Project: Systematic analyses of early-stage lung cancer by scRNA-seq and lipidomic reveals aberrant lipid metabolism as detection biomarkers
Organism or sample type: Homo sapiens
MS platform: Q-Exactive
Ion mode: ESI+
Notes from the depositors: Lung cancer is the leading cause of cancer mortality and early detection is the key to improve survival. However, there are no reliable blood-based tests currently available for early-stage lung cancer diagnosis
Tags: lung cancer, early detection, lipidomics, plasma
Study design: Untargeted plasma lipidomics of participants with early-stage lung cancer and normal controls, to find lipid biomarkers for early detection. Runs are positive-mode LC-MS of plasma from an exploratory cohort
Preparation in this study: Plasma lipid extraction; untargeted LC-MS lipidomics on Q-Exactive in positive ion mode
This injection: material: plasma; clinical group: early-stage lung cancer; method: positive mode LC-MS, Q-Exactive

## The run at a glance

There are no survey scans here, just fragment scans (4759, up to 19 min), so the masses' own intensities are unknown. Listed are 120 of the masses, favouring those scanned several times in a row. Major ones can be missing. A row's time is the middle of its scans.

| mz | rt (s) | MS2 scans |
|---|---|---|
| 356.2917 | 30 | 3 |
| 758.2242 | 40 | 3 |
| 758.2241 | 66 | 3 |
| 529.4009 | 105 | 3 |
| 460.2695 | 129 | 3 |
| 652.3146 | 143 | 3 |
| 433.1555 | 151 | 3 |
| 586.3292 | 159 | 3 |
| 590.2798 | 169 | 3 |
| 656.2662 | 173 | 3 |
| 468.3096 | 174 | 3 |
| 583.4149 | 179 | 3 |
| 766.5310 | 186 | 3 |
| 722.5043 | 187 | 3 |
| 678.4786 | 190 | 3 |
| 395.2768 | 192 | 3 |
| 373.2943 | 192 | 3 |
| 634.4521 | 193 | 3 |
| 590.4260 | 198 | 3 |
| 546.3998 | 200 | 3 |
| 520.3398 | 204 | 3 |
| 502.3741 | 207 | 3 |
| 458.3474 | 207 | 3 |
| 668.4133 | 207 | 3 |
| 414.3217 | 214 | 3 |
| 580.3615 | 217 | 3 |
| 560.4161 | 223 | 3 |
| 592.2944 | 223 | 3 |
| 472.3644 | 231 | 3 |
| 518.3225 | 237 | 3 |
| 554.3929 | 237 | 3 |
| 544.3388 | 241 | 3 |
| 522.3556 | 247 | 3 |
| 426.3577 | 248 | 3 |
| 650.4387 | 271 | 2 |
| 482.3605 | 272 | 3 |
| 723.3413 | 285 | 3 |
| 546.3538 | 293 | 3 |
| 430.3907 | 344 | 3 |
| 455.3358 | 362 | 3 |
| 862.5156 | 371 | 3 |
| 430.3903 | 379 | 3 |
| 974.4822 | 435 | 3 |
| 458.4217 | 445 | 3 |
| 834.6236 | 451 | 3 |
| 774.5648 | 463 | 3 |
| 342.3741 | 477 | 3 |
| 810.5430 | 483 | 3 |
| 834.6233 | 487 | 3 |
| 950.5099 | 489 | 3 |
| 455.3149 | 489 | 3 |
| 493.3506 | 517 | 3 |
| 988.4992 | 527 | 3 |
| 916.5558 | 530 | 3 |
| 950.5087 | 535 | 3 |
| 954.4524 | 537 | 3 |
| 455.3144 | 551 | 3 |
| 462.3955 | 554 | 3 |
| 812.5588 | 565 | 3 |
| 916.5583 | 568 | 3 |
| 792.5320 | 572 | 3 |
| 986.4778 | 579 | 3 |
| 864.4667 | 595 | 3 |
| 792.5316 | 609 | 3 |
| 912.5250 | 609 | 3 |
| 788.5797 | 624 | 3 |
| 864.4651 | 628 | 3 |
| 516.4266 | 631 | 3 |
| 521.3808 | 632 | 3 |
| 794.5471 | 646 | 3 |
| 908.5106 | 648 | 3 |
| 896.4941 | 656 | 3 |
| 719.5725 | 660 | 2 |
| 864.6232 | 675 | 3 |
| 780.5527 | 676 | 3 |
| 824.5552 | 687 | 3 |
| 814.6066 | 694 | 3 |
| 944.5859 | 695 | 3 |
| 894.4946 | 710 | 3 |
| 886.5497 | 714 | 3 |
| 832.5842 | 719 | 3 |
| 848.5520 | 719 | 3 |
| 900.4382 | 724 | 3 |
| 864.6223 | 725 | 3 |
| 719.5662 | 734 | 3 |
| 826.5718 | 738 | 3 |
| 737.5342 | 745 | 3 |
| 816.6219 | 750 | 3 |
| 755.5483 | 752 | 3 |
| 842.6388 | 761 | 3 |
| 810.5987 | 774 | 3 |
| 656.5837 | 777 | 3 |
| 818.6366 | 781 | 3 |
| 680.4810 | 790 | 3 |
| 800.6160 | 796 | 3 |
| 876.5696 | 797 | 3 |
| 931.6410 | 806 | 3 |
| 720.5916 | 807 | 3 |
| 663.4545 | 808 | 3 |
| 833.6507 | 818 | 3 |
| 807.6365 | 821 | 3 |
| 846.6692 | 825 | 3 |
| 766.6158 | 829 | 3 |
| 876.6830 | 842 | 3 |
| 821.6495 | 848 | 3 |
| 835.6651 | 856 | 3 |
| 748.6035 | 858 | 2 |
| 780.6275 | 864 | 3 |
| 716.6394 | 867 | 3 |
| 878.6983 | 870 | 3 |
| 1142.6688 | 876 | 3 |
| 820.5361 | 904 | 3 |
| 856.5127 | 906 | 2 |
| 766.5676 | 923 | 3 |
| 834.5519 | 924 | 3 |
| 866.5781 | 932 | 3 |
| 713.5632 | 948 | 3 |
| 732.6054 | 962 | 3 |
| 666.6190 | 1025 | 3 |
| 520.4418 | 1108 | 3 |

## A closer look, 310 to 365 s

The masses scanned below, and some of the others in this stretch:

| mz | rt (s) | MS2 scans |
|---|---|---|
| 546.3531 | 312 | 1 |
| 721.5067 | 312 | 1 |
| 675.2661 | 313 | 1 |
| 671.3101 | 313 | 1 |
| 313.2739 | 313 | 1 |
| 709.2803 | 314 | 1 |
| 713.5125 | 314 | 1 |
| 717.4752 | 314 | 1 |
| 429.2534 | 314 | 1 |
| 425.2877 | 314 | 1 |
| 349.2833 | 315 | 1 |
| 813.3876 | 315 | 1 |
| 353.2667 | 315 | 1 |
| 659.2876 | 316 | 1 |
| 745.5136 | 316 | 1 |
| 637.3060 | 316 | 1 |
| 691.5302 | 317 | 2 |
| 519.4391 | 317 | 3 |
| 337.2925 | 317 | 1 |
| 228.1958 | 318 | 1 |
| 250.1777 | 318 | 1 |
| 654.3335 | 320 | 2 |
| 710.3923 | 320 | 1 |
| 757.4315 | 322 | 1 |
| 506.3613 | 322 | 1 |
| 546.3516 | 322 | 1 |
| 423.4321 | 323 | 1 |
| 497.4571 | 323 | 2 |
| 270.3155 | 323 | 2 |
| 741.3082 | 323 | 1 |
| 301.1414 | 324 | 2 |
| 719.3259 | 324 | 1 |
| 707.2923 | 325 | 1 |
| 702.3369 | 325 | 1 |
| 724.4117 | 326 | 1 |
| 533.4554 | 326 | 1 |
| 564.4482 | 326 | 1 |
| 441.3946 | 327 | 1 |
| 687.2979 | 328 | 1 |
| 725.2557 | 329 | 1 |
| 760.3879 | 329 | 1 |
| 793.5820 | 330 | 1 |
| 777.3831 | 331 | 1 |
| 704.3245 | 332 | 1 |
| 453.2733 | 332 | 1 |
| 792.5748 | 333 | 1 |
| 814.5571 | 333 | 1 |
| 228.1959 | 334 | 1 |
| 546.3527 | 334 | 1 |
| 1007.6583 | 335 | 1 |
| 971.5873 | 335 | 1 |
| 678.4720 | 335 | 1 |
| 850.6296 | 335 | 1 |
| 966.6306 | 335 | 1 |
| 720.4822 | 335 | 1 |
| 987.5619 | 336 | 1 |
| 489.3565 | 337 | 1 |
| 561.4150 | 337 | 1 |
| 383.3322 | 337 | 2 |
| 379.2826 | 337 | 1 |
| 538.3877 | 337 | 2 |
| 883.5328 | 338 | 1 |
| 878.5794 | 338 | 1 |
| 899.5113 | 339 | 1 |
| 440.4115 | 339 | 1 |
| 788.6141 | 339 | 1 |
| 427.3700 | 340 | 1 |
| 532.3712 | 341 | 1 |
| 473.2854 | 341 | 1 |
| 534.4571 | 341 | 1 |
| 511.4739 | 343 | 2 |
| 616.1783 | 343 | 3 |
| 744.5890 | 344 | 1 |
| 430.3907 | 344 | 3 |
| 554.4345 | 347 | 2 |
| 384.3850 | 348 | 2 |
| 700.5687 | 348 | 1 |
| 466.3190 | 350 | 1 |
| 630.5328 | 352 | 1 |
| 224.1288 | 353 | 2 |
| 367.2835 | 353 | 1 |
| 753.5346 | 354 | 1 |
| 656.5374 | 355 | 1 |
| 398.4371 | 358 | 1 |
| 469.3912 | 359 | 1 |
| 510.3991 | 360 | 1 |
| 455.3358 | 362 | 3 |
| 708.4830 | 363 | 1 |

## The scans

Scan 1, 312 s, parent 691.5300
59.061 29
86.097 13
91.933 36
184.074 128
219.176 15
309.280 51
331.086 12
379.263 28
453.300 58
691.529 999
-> By mass alone: 86.097 C5H12N+, 59.061 C2H7N2+.

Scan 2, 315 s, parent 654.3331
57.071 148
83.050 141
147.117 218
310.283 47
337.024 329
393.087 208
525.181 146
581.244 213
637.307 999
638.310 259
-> Tentatively CC(C)(C)c1ccc(OP2(=O)OCC3(CO2)COP(=O)(Oc2ccc(C(C)(C)C)cc2C(C)(C)C)OC3)c(C(C)(C)C)c1 (C33H50O8P2, [M+NH4]+).
Ranked candidates for C33H50O8P2 [M+NH4]+: CC(C)(C)c1ccc(OP2(=O)OCC3(CO2)COP(=O)(Oc2ccc(C(C)(C)C)cc2C(C)(C)C)OC3)c(C(C)(C)C)c1 0.62; none of these 0.38
Assigned peaks: 57.071 C4H9+; 83.050 C5H7O+; 147.117 C11H15+; 337.024 C11H15O8P2+; 393.087 C15H23O8P2+; 525.181 C25H35O8P2+; 581.244 C29H43O8P2+ (C4H11N lost); 637.307 C33H51O8P2+ (NH3 lost)

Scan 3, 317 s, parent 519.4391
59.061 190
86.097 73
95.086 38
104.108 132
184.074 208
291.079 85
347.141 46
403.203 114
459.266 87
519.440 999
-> By mass alone: 104.108 C5H14NO+, 95.086 C7H11+, 86.097 C5H12N+, 59.061 C2H7N2+. Often a marker: 104.108 (choline); isomers are possible.

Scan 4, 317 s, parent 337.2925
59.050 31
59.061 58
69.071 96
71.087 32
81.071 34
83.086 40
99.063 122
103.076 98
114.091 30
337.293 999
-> By mass alone: 83.086 C6H11+, 81.071 C6H9+, 71.087 C5H11+, 69.071 C5H9+, 59.061 C2H7N2+, 59.050 C3H7O+.

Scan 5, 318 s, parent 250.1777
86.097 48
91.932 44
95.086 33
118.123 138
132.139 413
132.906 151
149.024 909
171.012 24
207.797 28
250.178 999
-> Ion formula C13H25NNaO2+; adduct and structure open. Another ion of the same compound would help confirm this.

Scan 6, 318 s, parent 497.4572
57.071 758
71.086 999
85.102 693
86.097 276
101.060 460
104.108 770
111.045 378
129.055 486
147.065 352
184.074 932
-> By mass alone: 104.108 C5H14NO+, 86.097 C5H12N+, 85.102 C6H13+, 71.086 C5H11+, 57.071 C4H9+. Often a marker: 104.108 (choline); isomers are possible.

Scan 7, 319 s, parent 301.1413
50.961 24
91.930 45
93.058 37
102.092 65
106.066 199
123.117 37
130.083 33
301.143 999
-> Ion formula probably C16H22NaO4+. Possibly formed in the source.

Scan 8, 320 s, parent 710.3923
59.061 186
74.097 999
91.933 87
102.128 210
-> By mass alone: 102.128 C6H16N+, 74.097 C4H12N+, 59.061 C2H7N2+.

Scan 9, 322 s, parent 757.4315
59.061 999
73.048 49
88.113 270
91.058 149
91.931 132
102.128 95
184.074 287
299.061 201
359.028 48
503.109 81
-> By mass alone: 102.128 C6H16N+, 88.113 C5H14N+, 59.061 C2H7N2+.

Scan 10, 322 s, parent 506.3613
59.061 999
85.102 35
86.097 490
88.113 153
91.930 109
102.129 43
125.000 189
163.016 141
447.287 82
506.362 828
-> Ion formula probably C26H53NO6P+. A better scan would help confirm this.

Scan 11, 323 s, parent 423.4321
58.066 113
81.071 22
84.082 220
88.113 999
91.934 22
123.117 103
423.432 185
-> [M+H]+ of C27H54N2O; probably N-(2,2,6,6-tetramethylpiperidin-4-yl)octadecanamide, CCCCCCCCCCCCCCCCCC(=O)NC1CC(C)(C)NC(C)(C)C1 or a near isomer.
Assigned peaks: 58.066 C3H8N+; 84.082 C5H10N+; 88.113 C5H14N+; 123.117 C9H15+; 423.432 precursor

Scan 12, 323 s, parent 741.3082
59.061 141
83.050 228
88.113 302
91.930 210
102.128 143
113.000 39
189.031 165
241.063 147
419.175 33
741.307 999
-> By mass alone: 102.128 C6H16N+, 88.113 C5H14N+, 83.050 C5H7O+, 59.061 C2H7N2+.

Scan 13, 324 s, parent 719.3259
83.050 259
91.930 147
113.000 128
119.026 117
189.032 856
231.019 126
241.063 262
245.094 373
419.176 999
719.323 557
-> By mass alone: 83.050 C5H7O+.

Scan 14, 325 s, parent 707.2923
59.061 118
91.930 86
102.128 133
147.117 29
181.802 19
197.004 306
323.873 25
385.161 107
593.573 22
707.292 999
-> By mass alone: 147.117 C11H15+, 102.128 C6H16N+, 59.061 C2H7N2+.

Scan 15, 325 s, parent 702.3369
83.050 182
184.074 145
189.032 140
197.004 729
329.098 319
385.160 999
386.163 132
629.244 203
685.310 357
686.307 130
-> Precursor loses NH3 to 685.310. By mass alone: 83.050 C5H7O+.

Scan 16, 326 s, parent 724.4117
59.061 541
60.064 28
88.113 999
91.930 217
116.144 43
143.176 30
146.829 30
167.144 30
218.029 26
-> By mass alone: 88.113 C5H14N+, 59.061 C2H7N2+.

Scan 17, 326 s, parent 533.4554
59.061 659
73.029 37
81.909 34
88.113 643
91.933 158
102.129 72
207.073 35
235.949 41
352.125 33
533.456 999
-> Ion formula C32H62NaO4+; adduct and structure open. Another ion of the same compound would help confirm this. Much of the strong signal is not assigned to this ion.

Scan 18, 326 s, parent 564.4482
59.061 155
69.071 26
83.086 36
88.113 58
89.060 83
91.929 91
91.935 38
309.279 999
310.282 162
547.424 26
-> Tentatively CCCCCCCCC=CCCCCCCCC(=O)OCCOCCOCCOCCOCCOCCO or a related isomer (C30H58O8, [M+NH4]+). Class: Fatty Acyls.
Assigned peaks: 309.279 C20H37O2+

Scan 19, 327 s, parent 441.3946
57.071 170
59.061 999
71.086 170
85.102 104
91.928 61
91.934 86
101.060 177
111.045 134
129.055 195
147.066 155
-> Likely formula C27H52O4 ([M+H]+, ion C27H53O4+). Class: Fatty Acyls.
Ranked candidates for C27H52O4 [M+H]+: CCCCCCCCCCCCCOC(=O)CCCCC(=O)OCCCCCCCC (in silico) 0.14; none of these 0.86
Assigned peaks: 57.071 C4H9+; 71.086 C5H11+; 85.102 C6H13+; 101.060 C5H9O2+; 111.045 C6H7O2+; 129.055 C6H9O3+; 147.066 C6H11O4+

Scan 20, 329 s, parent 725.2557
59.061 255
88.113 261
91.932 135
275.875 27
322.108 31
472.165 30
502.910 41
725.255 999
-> By mass alone: 88.113 C5H14N+, 59.061 C2H7N2+.

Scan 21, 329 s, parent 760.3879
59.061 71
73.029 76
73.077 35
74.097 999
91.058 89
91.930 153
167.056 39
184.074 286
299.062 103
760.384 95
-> By mass alone: 74.097 C4H12N+, 73.029 C3H5O2+, 59.061 C2H7N2+.

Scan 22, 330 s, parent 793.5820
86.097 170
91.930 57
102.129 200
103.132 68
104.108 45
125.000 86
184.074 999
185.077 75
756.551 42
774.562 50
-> Likely the lipid PC 34:1;O2 (C42H82NO10P, [M+H]+). What was isolated is the M+1 isotope of that ion.

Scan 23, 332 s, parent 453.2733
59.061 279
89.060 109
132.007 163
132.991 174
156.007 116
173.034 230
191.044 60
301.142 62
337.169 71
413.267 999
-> By mass alone: 89.060 C4H9O2+, 59.061 C2H7N2+.

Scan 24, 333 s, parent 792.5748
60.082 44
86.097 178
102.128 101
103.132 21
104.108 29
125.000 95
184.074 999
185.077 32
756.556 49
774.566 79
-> [M+H]+ of PC 34:1;O2, C42H82NO10P.
Assigned peaks: 60.082 C3H10N+; 86.097 C5H12N+; 102.128 C6H16N+; 125.000 C2H6O4P+; 184.074 C5H15NO4P+; 756.556 C42H79NO8P+ (2 H2O lost); 774.566 C42H81NO9P+ (H2O lost)

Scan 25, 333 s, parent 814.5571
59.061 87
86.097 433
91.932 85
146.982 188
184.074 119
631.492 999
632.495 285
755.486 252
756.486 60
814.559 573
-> Comes out with scan 24, and together they fit one molecule, C42H82NO10P, as [M+H]+ there and [M+Na]+ here. Likely the lipid PC 34:1;O2 (C42H82NO10P, [M+Na]+).
Assigned peaks: 86.097 C5H12N+; 146.982 C2H5NaO4P+; 755.486 C39H73NaO10P+ (C3H9N lost); 756.486 C38H72NNaO10P+ (C4H10 lost); 814.559 precursor

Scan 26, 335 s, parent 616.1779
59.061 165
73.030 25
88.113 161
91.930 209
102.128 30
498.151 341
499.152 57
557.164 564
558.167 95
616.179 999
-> By mass alone: 102.128 C6H16N+, 88.113 C5H14N+, 59.061 C2H7N2+.

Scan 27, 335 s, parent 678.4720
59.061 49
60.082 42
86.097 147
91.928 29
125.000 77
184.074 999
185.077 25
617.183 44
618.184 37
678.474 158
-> Likely formula C35H68NO9P ([M+H]+, ion C35H69NO9P+). Class: Glycerophospholipids.
Assigned peaks: 60.082 C3H10N+; 86.097 C5H12N+; 125.000 C2H6O4P+; 184.074 C5H15NO4P+; 678.474 precursor

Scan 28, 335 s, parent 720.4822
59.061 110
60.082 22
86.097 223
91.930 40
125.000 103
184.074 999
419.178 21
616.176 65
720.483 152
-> Ion formula probably C37H71NO10P+. Class: Glycerophospholipids.
Assigned peaks: 86.097 C5H12N+; 125.000 C2H6O4P+; 184.074 C5H15NO4P+; 720.483 precursor

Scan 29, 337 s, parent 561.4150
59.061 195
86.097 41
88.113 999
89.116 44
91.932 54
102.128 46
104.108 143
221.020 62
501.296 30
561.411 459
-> By mass alone: 104.108 C5H14NO+, 88.113 C5H14N+, 59.061 C2H7N2+.

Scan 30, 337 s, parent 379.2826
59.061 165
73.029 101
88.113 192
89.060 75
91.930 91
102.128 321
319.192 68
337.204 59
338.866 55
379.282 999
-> By mass alone: 102.128 C6H16N+, 89.060 C4H9O2+, 88.113 C5H14N+, 73.029 C3H5O2+, 59.061 C2H7N2+. Often a marker: 89.060 (polyethylene glycol unit); isomers are possible.

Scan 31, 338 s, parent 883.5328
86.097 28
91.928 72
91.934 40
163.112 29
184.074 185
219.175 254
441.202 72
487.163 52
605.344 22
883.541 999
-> By mass alone: 86.097 C5H12N+.

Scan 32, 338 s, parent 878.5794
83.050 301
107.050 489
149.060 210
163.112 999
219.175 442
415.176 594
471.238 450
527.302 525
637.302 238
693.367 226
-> Likely formula C52H76O10 ([M+NH4]+, ion C52H80NO10+). Class: Benzene and substituted derivatives.
Assigned peaks: 83.050 C5H7O+; 107.050 C7H7O+; 149.060 C9H9O2+; 163.112 C11H15O+; 219.175 C15H23O+; 415.176 C23H27O7+; 471.238 C27H35O7+; 527.302 C31H43O7+; 637.302 C36H45O10+; 693.367 C40H53O10+

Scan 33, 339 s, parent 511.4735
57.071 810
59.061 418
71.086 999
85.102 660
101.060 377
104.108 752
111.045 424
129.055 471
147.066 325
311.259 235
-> By mass alone: 104.108 C5H14NO+, 85.102 C6H13+, 71.086 C5H11+, 59.061 C2H7N2+, 57.071 C4H9+. Often a marker: 104.108 (choline); isomers are possible.

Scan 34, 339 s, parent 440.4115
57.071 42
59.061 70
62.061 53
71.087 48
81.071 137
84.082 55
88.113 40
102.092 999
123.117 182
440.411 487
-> Formula candidates: C27H54NO3+ 0.84. If right, neutral C27H53NO3, [M+H]+. If C27H54NO3+: assigned product ions: 123.117 C9H15+, 102.092 C5H12NO+, 84.082 C5H10N+, 81.071 C6H9+, 71.087 C5H11+, 62.061 C2H8NO+, 57.071 C4H9+. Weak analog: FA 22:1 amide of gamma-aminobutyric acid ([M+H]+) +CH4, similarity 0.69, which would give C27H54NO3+.

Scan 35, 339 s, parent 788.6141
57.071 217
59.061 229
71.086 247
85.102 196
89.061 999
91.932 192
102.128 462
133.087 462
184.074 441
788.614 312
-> By mass alone: 102.128 C6H16N+, 89.061 C4H9O2+, 85.102 C6H13+, 71.086 C5H11+, 59.061 C2H7N2+, 57.071 C4H9+. Often a marker: 89.061 (polyethylene glycol unit); isomers are possible.

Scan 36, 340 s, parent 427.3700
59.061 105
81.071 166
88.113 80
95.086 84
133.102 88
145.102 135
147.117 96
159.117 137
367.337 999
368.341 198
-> By mass alone: 159.117 C12H15+, 147.117 C11H15+, 145.102 C11H13+, 133.102 C10H13+, 95.086 C7H11+, 88.113 C5H14N+, 81.071 C6H9+, 59.061 C2H7N2+. Formula candidates: C28H47N2O+ 0.45.

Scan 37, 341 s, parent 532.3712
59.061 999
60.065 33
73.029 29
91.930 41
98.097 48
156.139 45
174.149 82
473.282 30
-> Ion formula probably C26H56NNaO6P+. Another ion of the same compound would help confirm this. Much of the strong signal is not assigned to this ion.

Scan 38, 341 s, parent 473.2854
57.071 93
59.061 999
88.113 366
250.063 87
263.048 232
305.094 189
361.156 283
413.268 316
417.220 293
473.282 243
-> Precursor loses C2H4O2 to 413.268. By mass alone: 88.113 C5H14N+, 59.061 C2H7N2+, 57.071 C4H9+.

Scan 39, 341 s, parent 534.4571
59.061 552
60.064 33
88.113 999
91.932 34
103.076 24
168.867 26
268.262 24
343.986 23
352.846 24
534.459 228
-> By mass alone: 88.113 C5H14N+, 59.061 C2H7N2+.

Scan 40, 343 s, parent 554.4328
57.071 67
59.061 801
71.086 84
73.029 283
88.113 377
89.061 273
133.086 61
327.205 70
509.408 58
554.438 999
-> By mass alone: 89.061 C4H9O2+, 88.113 C5H14N+, 73.029 C3H5O2+, 71.086 C5H11+, 59.061 C2H7N2+, 57.071 C4H9+. Often a marker: 89.061 (polyethylene glycol unit); isomers are possible. Formula candidates: C34H56N3O3+ 0.27.

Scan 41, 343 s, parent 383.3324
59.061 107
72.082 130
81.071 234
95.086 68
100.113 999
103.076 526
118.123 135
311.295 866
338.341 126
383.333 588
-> Ion formula probably C27H43O+. This spectrum alone may not be enough to confirm it. Much of the strong signal is not assigned to this ion.

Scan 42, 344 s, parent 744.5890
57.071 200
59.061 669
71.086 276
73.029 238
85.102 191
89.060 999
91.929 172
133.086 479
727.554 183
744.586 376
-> By mass alone: 89.060 C4H9O2+, 85.102 C6H13+, 73.029 C3H5O2+, 71.086 C5H11+, 59.061 C2H7N2+, 57.071 C4H9+. Often a marker: 89.060 (polyethylene glycol unit); isomers are possible.

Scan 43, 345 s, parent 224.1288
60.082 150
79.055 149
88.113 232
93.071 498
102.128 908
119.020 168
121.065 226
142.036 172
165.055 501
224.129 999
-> Ion formula C12H18NO3+; adduct and structure open.
Assigned peaks: 60.082 C3H10N+; 79.055 C6H7+; 88.113 C5H14N+; 93.071 C7H9+; 121.065 C8H9O+; 165.055 C9H9O3+ (C3H9N lost); 224.129 precursor

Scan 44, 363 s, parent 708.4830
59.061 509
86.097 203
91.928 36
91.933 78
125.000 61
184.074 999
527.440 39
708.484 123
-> Ion formula C36H71NO10P+; adduct and structure open. Class: Glycerophospholipids.
Assigned peaks: 86.097 C5H12N+; 125.000 C2H6O4P+; 184.074 C5H15NO4P+; 708.484 precursor

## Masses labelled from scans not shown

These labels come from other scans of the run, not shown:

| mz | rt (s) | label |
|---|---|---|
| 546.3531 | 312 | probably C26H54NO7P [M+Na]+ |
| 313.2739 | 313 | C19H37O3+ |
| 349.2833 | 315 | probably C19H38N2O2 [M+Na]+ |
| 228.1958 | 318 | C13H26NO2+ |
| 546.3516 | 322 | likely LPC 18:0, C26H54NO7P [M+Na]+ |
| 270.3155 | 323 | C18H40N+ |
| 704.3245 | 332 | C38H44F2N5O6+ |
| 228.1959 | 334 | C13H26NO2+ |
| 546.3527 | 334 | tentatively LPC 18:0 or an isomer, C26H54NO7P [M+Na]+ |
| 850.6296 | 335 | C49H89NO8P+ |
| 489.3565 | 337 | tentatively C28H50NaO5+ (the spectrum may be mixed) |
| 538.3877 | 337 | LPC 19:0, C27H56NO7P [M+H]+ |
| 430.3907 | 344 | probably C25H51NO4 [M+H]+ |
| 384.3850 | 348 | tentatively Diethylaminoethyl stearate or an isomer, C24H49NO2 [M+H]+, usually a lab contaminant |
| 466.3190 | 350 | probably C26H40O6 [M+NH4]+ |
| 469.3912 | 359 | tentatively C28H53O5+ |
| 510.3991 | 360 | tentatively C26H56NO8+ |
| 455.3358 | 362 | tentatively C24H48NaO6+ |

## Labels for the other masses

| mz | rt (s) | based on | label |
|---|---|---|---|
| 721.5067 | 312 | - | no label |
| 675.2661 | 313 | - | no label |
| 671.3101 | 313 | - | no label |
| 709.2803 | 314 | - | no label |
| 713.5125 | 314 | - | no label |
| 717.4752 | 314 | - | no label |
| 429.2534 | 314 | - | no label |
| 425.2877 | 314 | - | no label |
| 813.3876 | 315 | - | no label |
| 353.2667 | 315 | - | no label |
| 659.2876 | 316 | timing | probably [M+Na]+ of the molecule that gives 654.3335 (C33H50O8P2), usually a lab contaminant |
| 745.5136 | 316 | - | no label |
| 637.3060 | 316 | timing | probably [M+H]+ of the molecule that gives 654.3335 (C33H50O8P2), usually a lab contaminant |
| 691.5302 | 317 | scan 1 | no label |
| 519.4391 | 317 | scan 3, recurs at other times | no label (perhaps background, or a peak's tail) |
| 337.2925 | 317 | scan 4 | no label |
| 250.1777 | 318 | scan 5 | probably C13H25NNaO2+ |
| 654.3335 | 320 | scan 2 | tentatively CC(C)(C)c1ccc(OP2(=O)OCC3(CO2)COP(=O)(Oc2ccc(C(C)(C)C)cc2C(C)(C)C)OC3)c(C(C)(C)C)c1, C33H50O8P2 [M+NH4]+, usually a lab contaminant |
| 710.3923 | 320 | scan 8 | no label |
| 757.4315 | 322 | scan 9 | no label |
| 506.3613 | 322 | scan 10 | tentatively C26H53NO6P+ |
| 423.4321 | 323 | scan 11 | likely N-(2,2,6,6-tetramethylpiperidin-4-yl)octadecanamide or an isomer, C27H54N2O [M+H]+, usually a lab contaminant |
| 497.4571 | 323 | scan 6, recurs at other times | no label (perhaps background, or a peak's tail) |
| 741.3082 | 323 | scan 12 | no label |
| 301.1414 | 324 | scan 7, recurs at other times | tentatively C16H22NaO4+ (perhaps background, or a peak's tail) |
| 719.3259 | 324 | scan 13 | no label |
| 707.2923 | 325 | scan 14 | no label |
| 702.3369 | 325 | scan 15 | no label |
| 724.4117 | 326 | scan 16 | no label |
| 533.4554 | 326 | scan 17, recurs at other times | probably C32H62NaO4+ (the spectrum may be mixed) (perhaps background, or a peak's tail) |
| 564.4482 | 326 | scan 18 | tentatively CCCCCCCCC=CCCCCCCCC(=O)OCCOCCOCCOCCOCCOCCO or an isomer, C30H58O8 [M+NH4]+, usually a lab contaminant |
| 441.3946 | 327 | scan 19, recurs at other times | probably C27H52O4 [M+H]+ (perhaps background, or a peak's tail) |
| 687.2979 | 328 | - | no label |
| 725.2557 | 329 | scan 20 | no label |
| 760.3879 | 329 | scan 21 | no label |
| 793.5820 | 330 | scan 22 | perhaps an isotope peak of C42H83NO10P+ |
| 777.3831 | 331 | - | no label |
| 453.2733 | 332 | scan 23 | no label |
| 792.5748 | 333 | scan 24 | PC 34:1;O2, C42H82NO10P [M+H]+ |
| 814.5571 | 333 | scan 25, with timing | probably [M+Na]+ of the molecule that gives 792.5748 (PC 34:1;O2) |
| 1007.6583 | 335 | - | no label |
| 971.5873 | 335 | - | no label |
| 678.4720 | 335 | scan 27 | probably C35H68NO9P [M+H]+ |
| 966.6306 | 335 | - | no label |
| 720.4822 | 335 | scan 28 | tentatively C37H71NO10P+ |
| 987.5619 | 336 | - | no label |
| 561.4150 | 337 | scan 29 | no label |
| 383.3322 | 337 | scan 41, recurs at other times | tentatively C27H43O+ (the spectrum may be mixed) (perhaps background, or a peak's tail) |
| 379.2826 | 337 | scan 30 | no label |
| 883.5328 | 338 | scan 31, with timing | probably [M+Na]+ of the molecule that gives 878.5794 (C52H76O10) |
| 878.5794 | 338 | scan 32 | probably C52H76O10 [M+NH4]+ |
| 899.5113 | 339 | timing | probably [M+K]+ of the molecule that gives 878.5794 (C52H76O10) |
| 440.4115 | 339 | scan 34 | no label |
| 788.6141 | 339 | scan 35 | no label |
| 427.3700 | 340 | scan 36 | no label |
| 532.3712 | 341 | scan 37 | tentatively C26H56NNaO6P+ (the spectrum may be mixed) |
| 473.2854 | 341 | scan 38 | no label |
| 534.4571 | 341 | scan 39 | no label |
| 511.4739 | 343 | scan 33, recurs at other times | no label (perhaps background, or a peak's tail) |
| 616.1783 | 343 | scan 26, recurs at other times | no label (perhaps background, or a peak's tail) |
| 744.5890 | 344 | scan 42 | no label |
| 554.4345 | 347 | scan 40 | no label |
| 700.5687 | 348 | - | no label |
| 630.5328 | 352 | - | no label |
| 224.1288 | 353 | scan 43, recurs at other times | C12H18NO3+ (perhaps background, or a peak's tail) |
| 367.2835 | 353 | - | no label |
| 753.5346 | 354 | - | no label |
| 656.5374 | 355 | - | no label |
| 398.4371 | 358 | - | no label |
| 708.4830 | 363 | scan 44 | C36H71NO10P+ |

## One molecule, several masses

- At 320 s, 3 masses probably come from one molecule, tentatively CC(C)(C)c1ccc(OP2(=O)OCC3(CO2)COP(=O)(Oc2ccc(C(C)(C)C)cc2C(C)(C)C)OC3)c(C(C)(C)C)c1 (C33H50O8P2), usually a lab contaminant: 654.3335 [M+NH4]+, 637.3060 [M+H]+ and 659.2876 [M+Na]+.
- At 333 s, 2 masses probably come from one molecule, PC 34:1;O2 (C42H82NO10P): 792.5748 [M+H]+ and 814.5571 [M+Na]+.
- At 338 s, 3 masses probably come from one molecule, C52H76O10: 878.5794 [M+NH4]+, 883.5328 [M+Na]+ and 899.5113 [M+K]+.